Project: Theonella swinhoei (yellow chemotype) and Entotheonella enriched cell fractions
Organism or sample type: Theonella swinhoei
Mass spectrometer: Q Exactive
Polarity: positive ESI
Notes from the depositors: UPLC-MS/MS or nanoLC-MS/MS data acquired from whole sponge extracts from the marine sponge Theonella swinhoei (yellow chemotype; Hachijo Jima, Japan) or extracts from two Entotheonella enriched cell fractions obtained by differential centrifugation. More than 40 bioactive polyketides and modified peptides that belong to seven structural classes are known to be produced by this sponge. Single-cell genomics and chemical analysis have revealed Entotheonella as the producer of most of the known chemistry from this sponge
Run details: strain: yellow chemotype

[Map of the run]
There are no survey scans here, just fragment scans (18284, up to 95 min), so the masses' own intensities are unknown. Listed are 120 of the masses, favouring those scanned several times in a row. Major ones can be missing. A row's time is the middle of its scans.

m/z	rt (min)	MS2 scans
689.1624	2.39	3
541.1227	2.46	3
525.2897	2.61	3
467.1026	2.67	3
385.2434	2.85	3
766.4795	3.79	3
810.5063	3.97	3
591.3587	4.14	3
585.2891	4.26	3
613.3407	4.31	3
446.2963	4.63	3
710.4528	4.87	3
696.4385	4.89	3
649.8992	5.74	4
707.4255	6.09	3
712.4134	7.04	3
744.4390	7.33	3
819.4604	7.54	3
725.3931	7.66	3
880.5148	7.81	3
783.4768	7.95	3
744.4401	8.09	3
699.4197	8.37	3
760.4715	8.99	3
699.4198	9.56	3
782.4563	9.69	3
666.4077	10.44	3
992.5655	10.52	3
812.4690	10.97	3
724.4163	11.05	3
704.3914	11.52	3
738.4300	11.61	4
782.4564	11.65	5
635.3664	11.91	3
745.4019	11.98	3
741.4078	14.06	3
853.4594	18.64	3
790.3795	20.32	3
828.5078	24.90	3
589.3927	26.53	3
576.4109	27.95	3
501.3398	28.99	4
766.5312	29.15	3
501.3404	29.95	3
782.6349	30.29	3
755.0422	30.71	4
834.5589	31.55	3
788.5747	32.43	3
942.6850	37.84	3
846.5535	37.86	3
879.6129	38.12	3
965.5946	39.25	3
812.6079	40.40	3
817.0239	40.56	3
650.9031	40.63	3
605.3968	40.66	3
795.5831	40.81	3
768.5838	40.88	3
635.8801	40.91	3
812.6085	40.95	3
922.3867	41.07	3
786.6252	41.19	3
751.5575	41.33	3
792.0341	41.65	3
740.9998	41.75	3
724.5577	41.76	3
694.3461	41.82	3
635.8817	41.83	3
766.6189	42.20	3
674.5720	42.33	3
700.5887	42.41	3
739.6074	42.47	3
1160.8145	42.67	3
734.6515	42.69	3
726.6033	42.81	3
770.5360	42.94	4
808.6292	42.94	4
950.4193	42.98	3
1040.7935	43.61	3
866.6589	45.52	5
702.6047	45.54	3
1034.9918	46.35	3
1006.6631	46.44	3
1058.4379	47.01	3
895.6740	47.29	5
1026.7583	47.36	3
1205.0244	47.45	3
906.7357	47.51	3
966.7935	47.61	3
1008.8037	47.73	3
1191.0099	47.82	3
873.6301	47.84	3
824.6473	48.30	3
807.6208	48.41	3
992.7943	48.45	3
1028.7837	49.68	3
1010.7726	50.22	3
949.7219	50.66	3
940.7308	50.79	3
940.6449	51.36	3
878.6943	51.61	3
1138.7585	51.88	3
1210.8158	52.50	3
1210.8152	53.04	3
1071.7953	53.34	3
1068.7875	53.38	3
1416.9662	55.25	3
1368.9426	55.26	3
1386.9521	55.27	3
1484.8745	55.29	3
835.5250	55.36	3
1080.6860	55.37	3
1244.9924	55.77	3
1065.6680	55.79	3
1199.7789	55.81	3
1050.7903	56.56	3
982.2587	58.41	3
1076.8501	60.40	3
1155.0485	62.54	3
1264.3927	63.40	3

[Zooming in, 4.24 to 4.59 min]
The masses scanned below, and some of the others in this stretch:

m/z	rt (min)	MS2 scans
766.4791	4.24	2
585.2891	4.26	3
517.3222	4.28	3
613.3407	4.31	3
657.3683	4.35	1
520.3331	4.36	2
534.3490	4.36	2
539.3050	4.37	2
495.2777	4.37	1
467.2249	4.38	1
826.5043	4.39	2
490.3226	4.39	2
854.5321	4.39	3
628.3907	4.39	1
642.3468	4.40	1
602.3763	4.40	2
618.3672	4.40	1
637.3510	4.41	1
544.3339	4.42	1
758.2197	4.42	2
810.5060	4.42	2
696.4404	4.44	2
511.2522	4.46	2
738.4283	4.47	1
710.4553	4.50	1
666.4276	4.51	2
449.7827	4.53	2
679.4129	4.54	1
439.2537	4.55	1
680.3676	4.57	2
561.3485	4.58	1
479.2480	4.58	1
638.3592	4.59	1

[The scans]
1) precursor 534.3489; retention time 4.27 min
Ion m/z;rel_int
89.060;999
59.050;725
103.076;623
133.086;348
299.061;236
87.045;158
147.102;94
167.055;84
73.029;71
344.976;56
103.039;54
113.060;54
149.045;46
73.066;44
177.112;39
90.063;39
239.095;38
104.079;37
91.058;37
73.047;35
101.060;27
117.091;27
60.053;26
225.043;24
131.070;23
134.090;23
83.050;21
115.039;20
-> [M+NH4]+ of C23H48O12, probably COCCOCCOCCOCCOCCOCCOCCOCCOCCOCCOCCO. Class: Organooxygen compounds.
Structure candidates for C23H48O12 [M+NH4]+, most likely first:
  COCCOCCOCCOCCOCCOCCOCCOCCOCCOCCOCCO: 71%
  not listed: 29%
Fragment ions:
  59.050 C3H7O+
  73.029 C3H5O2+
  73.066 C4H9O+
  87.045 C4H7O2+
  89.060 C4H9O2+
  103.039 C4H7O3+
  103.076 C5H11O2+ (piece *CCOCCOC)
  113.060 C6H9O2+
  147.102 C7H15O3+ (piece *CCOCCOCCOC)
  149.045 C5H9O5+
  167.055 C5H11O6+

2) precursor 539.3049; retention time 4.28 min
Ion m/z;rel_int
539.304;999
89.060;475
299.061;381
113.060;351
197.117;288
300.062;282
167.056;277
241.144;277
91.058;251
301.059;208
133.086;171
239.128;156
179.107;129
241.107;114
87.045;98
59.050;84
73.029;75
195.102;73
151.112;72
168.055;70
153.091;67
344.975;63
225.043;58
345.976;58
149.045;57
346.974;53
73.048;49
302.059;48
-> [M+Na]+ of C23H48O12; best candidate, uncertain: COCCOCCOCCOCCOCCOCCOCCOCCOCCOCCOCCO. Class: Organooxygen compounds. Another ion of the same compound would help confirm this.
Fragment ions:
  59.050 C3H7O+
  73.029 C3H5O2+
  87.045 C4H7O2+
  89.060 C4H9O2+
  113.060 C6H9O2+
  149.045 C5H9O5+
  151.112 C10H15O+
  167.056 C5H11O6+
  225.043 C10H9O6+
  539.304 C23H48NaO12+ (precursor)

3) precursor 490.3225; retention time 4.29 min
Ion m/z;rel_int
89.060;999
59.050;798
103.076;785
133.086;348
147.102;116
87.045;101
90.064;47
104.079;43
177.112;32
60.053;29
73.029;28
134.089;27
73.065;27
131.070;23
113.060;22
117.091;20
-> [M+NH4]+ of C21H44O11, probably COCCOCCOCCOCCOCCOCCOCCOCCOCCOCCO.
Structure candidates for C21H44O11 [M+NH4]+, most likely first:
  COCCOCCOCCOCCOCCOCCOCCOCCOCCOCCO: 73%
  not listed: 27%
Fragment ions:
  59.050 C3H7O+
  87.045 C4H7O2+
  89.060 C4H9O2+
  103.076 C5H11O2+ (piece *CCOCCOC)
  147.102 C7H15O3+ (piece *CCOCCOCCOC)

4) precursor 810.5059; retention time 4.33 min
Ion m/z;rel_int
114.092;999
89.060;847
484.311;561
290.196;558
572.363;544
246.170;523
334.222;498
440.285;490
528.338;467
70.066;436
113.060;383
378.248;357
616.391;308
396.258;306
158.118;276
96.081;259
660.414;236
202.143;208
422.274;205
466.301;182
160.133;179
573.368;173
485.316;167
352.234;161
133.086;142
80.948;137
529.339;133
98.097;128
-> Low-mass fragments fit 98.097 C6H12N+, 89.060 C4H9O2+, 70.066 C4H8N+. Commonly read as 89.060 (polyethylene glycol unit), 70.066 (proline immonium), though other structures fit.

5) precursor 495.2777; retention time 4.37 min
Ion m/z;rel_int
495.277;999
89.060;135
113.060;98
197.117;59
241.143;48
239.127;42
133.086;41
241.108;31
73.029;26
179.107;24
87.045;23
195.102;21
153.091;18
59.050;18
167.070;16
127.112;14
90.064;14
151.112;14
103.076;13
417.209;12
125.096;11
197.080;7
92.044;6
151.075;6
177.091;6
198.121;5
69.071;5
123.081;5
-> C21H44NaO11+; most likely C21H44O11 as [M+Na]+. No structure assigned. Class: Organooxygen compounds. Another ion of the same compound would help confirm this.
Fragment ions:
  59.050 C3H7O+
  73.029 C3H5O2+
  87.045 C4H7O2+
  89.060 C4H9O2+
  103.076 C5H11O2+
  113.060 C6H9O2+
  125.096 C8H13O+
  127.112 C8H15O+
  495.277 C21H44NaO11+ (precursor)

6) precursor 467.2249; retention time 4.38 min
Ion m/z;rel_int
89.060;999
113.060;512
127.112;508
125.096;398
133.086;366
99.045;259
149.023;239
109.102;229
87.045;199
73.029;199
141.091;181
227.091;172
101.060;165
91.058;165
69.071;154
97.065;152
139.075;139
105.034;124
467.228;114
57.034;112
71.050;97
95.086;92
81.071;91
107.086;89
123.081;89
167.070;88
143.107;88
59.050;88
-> Low-mass fragments fit 89.060 C4H9O2+, 87.045 C4H7O2+, 81.071 C6H9+, 73.029 C3H5O2+, 69.071 C5H9+, 59.050 C3H7O+, 57.034 C3H5O+. Commonly read as 89.060 (polyethylene glycol unit), though other structures fit. Candidate ion formulas, none certain: C24H35O9+ 0.10.

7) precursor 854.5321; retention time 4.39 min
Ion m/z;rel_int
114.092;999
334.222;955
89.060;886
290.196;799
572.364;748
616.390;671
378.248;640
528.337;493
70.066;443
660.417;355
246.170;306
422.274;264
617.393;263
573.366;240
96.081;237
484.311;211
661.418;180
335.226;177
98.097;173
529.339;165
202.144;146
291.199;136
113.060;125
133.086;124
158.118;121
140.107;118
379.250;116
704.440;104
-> Low-mass fragments fit 98.097 C6H12N+, 89.060 C4H9O2+, 70.066 C4H8N+. Commonly read as 89.060 (polyethylene glycol unit), 70.066 (proline immonium), though other structures fit.

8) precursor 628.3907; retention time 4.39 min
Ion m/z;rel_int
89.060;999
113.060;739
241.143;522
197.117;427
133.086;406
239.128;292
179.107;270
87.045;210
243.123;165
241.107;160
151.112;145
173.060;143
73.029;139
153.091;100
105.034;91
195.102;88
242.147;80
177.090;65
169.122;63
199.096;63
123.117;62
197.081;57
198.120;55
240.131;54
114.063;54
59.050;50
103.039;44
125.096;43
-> Best ion formula, uncertain: C29H58NO13+.
Fragment ions:
  59.050 C3H7O+
  73.029 C3H5O2+
  87.045 C4H7O2+
  89.060 C4H9O2+
  103.039 C4H7O3+
  105.034 C7H5O+
  113.060 C6H9O2+
  123.117 C9H15+
  125.096 C8H13O+
  151.112 C10H15O+
  153.091 C9H13O2+
  169.122 C10H17O2+
  177.090 C11H13O2+
  179.107 C11H15O2+
  195.102 C11H15O3+
  197.081 C10H13O4+
  197.117 C11H17O3+
  199.096 C10H15O4+
  239.128 C13H19O4+
  241.107 C12H17O5+
  241.143 C13H21O4+
  243.123 C12H19O5+

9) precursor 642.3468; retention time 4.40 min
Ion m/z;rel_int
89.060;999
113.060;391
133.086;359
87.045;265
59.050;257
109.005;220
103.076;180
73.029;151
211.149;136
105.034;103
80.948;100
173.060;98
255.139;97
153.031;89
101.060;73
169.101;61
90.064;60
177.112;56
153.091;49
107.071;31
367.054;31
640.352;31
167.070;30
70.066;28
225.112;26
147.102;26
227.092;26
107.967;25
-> Low-mass fragments fit 89.060 C4H9O2+, 87.045 C4H7O2+, 73.029 C3H5O2+, 59.050 C3H7O+. Commonly read as 89.060 (polyethylene glycol unit), though other structures fit.

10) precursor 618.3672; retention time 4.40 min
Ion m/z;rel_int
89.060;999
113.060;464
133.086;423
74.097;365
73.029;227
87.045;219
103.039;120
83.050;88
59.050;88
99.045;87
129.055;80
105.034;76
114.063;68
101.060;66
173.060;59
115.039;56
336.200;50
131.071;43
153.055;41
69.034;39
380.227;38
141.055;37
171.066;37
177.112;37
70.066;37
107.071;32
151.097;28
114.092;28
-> Low-mass fragments fit 103.039 C4H7O3+, 89.060 C4H9O2+, 87.045 C4H7O2+, 74.097 C4H12N+, 73.029 C3H5O2+, 59.050 C3H7O+. Commonly read as 89.060 (polyethylene glycol unit), though other structures fit. Candidate ion formulas, none certain: C27H56NO14+ 0.23.

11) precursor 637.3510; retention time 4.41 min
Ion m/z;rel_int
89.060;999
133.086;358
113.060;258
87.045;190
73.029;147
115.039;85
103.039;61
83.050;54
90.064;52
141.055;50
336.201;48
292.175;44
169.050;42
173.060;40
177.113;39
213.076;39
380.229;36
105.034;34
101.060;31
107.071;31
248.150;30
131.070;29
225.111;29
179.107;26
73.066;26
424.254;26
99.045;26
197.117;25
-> Low-mass fragments fit 103.039 C4H7O3+, 89.060 C4H9O2+, 87.045 C4H7O2+, 73.029 C3H5O2+. Commonly read as 89.060 (polyethylene glycol unit), though other structures fit.

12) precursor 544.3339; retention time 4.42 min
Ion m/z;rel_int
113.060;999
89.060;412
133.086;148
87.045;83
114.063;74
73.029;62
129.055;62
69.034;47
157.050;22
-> Tentatively C=C(C)C(=O)OCCOCCOCCOCCOCCOCCOCCOCCOCCOCCO or a related isomer (C24H46O12, [M+NH4]+).
Structure candidates for C24H46O12 [M+NH4]+, most likely first:
  C=C(C)C(=O)OCCOCCOCCOCCOCCOCCOCCOCCOCCOCCO: 41%
  C#COCCOCCOCCOCCOCCOCCOCCOCCOCCOCCOCCO: 7%
  not listed: 52%
Fragment ions:
  69.034 C4H5O+
  73.029 C3H5O2+
  87.045 C4H7O2+
  89.060 C4H9O2+
  113.060 C6H9O2+
  129.055 C6H9O3+

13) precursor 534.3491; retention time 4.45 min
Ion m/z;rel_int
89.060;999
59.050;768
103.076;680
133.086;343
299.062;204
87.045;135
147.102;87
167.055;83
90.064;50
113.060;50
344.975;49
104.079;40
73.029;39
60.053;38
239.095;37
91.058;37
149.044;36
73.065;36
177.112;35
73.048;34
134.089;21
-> [M+NH4]+ of C23H48O12, probably COCCOCCOCCOCCOCCOCCOCCOCCOCCOCCOCCO. Class: Organooxygen compounds.
Structure candidates for C23H48O12 [M+NH4]+, most likely first:
  COCCOCCOCCOCCOCCOCCOCCOCCOCCOCCOCCO: 71%
  not listed: 29%
Fragment ions:
  59.050 C3H7O+
  87.045 C4H7O2+
  89.060 C4H9O2+
  103.076 C5H11O2+ (piece *CCOCCOC)
  113.060 C6H9O2+
  147.102 C7H15O3+ (piece *CCOCCOCCOC)
  167.055 C5H11O6+

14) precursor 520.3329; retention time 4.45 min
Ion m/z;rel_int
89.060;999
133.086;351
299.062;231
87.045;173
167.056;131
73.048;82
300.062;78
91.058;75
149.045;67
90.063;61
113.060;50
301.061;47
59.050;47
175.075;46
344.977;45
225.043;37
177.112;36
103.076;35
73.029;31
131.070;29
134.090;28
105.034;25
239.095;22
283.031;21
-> C22H46O12, [M+NH4]+: undecaethylene glycol or an isomer (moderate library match). OCCOCCOCCOCCOCCOCCOCCOCCOCCOCCOCCO. (Organic oxygen compounds / Organooxygen compounds).
Fragment ions:
  87.045 C4H7O2+
  89.060 C4H9O2+
  131.070 C6H11O3+
  177.112 C8H17O4+

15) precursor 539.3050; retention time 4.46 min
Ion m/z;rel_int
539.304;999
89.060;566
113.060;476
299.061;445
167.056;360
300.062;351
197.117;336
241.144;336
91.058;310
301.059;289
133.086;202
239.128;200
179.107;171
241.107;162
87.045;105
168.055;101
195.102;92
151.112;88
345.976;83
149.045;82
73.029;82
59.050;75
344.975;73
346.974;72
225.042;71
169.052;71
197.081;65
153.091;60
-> [M+Na]+ of C23H48O12; best candidate, uncertain: COCCOCCOCCOCCOCCOCCOCCOCCOCCOCCOCCO. Class: Organooxygen compounds. Another ion of the same compound would help confirm this.
Fragment ions:
  59.050 C3H7O+
  73.029 C3H5O2+
  87.045 C4H7O2+
  89.060 C4H9O2+
  113.060 C6H9O2+
  149.045 C5H9O5+
  151.112 C10H15O+
  167.056 C5H11O6+
  169.052 C8H9O4+
  225.042 C10H9O6+
  539.304 C23H48NaO12+ (precursor)

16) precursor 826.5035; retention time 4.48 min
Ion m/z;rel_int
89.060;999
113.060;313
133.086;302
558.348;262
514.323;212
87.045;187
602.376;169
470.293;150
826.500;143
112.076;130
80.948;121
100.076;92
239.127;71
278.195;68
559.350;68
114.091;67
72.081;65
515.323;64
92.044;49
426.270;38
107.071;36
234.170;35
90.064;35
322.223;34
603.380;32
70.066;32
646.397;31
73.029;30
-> Low-mass fragments fit 89.060 C4H9O2+, 87.045 C4H7O2+, 72.081 C4H10N+. Commonly read as 89.060 (polyethylene glycol unit), though other structures fit.

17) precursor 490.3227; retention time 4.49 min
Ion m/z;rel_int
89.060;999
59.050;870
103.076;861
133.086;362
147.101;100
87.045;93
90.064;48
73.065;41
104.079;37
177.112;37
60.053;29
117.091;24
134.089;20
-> [M+NH4]+ of C21H44O11, probably COCCOCCOCCOCCOCCOCCOCCOCCOCCOCCO. Class: Organooxygen compounds.
Structure candidates for C21H44O11 [M+NH4]+, most likely first:
  COCCOCCOCCOCCOCCOCCOCCOCCOCCOCCO: 73%
  not listed: 27%
Fragment ions:
  59.050 C3H7O+
  73.065 C4H9O+
  87.045 C4H7O2+
  89.060 C4H9O2+
  103.076 C5H11O2+ (piece *CCOCCOC)
  147.101 C7H15O3+ (piece *CCOCCOCCOC)

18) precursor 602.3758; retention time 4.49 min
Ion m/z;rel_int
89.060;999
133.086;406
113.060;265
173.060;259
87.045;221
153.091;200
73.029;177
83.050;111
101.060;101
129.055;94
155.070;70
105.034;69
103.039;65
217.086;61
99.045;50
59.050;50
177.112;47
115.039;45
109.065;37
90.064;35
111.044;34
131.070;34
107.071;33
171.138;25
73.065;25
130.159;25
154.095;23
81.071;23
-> Low-mass fragments fit 103.039 C4H7O3+, 89.060 C4H9O2+, 87.045 C4H7O2+, 73.029 C3H5O2+. Commonly read as 89.060 (polyethylene glycol unit), though other structures fit.

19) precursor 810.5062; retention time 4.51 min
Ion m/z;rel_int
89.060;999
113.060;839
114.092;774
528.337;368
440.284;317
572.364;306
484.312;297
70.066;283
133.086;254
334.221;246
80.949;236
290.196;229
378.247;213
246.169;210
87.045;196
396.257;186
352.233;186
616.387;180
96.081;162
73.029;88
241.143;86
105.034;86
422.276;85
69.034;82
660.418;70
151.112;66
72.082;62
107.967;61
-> Low-mass fragments fit 96.081 C6H10N+, 89.060 C4H9O2+, 87.045 C4H7O2+, 73.029 C3H5O2+, 72.082 C4H10N+, 70.066 C4H8N+. Commonly read as 89.060 (polyethylene glycol unit), 70.066 (proline immonium), though other structures fit.

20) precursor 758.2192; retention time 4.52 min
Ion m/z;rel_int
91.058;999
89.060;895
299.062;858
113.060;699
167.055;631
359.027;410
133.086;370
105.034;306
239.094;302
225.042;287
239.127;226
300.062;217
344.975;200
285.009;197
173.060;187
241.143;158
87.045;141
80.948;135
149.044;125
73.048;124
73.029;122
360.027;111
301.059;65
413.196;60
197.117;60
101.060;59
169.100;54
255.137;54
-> Low-mass fragments fit 89.060 C4H9O2+, 87.045 C4H7O2+, 73.029 C3H5O2+. Commonly read as 89.060 (polyethylene glycol unit), though other structures fit.

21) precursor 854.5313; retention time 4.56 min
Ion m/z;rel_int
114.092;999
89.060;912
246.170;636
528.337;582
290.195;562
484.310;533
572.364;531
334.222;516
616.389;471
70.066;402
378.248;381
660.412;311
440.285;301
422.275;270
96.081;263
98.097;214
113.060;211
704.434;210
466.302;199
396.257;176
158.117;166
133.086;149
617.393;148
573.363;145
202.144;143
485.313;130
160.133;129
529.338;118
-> Low-mass fragments fit 98.097 C6H12N+, 89.060 C4H9O2+, 70.066 C4H8N+. Commonly read as 89.060 (polyethylene glycol unit), 70.066 (proline immonium), though other structures fit.

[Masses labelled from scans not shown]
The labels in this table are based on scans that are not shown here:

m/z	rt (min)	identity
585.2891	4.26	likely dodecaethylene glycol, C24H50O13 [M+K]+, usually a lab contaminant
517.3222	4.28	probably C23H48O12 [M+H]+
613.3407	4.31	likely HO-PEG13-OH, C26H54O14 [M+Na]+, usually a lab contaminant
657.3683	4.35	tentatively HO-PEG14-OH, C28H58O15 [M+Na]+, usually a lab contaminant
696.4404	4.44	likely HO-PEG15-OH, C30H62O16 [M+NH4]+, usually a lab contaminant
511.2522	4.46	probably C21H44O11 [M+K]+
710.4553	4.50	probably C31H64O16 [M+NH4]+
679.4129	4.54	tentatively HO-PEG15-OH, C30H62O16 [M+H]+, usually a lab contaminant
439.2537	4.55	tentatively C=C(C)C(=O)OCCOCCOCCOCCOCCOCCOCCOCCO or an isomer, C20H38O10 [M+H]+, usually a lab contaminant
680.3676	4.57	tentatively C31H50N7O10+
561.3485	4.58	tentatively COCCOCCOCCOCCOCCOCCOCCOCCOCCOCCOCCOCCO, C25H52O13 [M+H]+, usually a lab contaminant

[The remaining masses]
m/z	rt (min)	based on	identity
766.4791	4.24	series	likely an ethoxylated polymer, one of a series with steps of C2H4O
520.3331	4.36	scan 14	tentatively undecaethylene glycol or an isomer, C22H46O12 [M+NH4]+, usually a lab contaminant
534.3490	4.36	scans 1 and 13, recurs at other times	likely COCCOCCOCCOCCOCCOCCOCCOCCOCCOCCOCCO, C23H48O12 [M+NH4]+, usually a lab contaminant (perhaps background, or a peak's tail)
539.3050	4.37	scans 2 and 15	tentatively COCCOCCOCCOCCOCCOCCOCCOCCOCCOCCOCCO, C23H48O12 [M+Na]+, usually a lab contaminant
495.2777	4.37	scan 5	probably C21H44O11 [M+Na]+, in a PEG-type series, so probably a contaminant
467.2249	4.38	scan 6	unknown
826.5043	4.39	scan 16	unknown
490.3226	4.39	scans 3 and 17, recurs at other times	likely COCCOCCOCCOCCOCCOCCOCCOCCOCCOCCO, C21H44O11 [M+NH4]+, usually a lab contaminant (perhaps background, or a peak's tail)
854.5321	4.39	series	likely an ethoxylated polymer, one of a series with steps of C2H4O
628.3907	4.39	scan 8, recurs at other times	tentatively C29H58NO13+ (perhaps background, or a peak's tail)
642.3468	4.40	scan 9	unknown
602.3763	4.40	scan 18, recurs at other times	unknown (perhaps background, or a peak's tail)
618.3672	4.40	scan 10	unknown
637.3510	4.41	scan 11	unknown
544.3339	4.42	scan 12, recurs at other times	tentatively C=C(C)C(=O)OCCOCCOCCOCCOCCOCCOCCOCCOCCOCCO or an isomer, C24H46O12 [M+NH4]+, usually a lab contaminant (perhaps background, or a peak's tail)
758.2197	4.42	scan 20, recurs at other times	unknown (perhaps background, or a peak's tail)
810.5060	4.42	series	likely an ethoxylated polymer, one of a series with steps of C2H4O
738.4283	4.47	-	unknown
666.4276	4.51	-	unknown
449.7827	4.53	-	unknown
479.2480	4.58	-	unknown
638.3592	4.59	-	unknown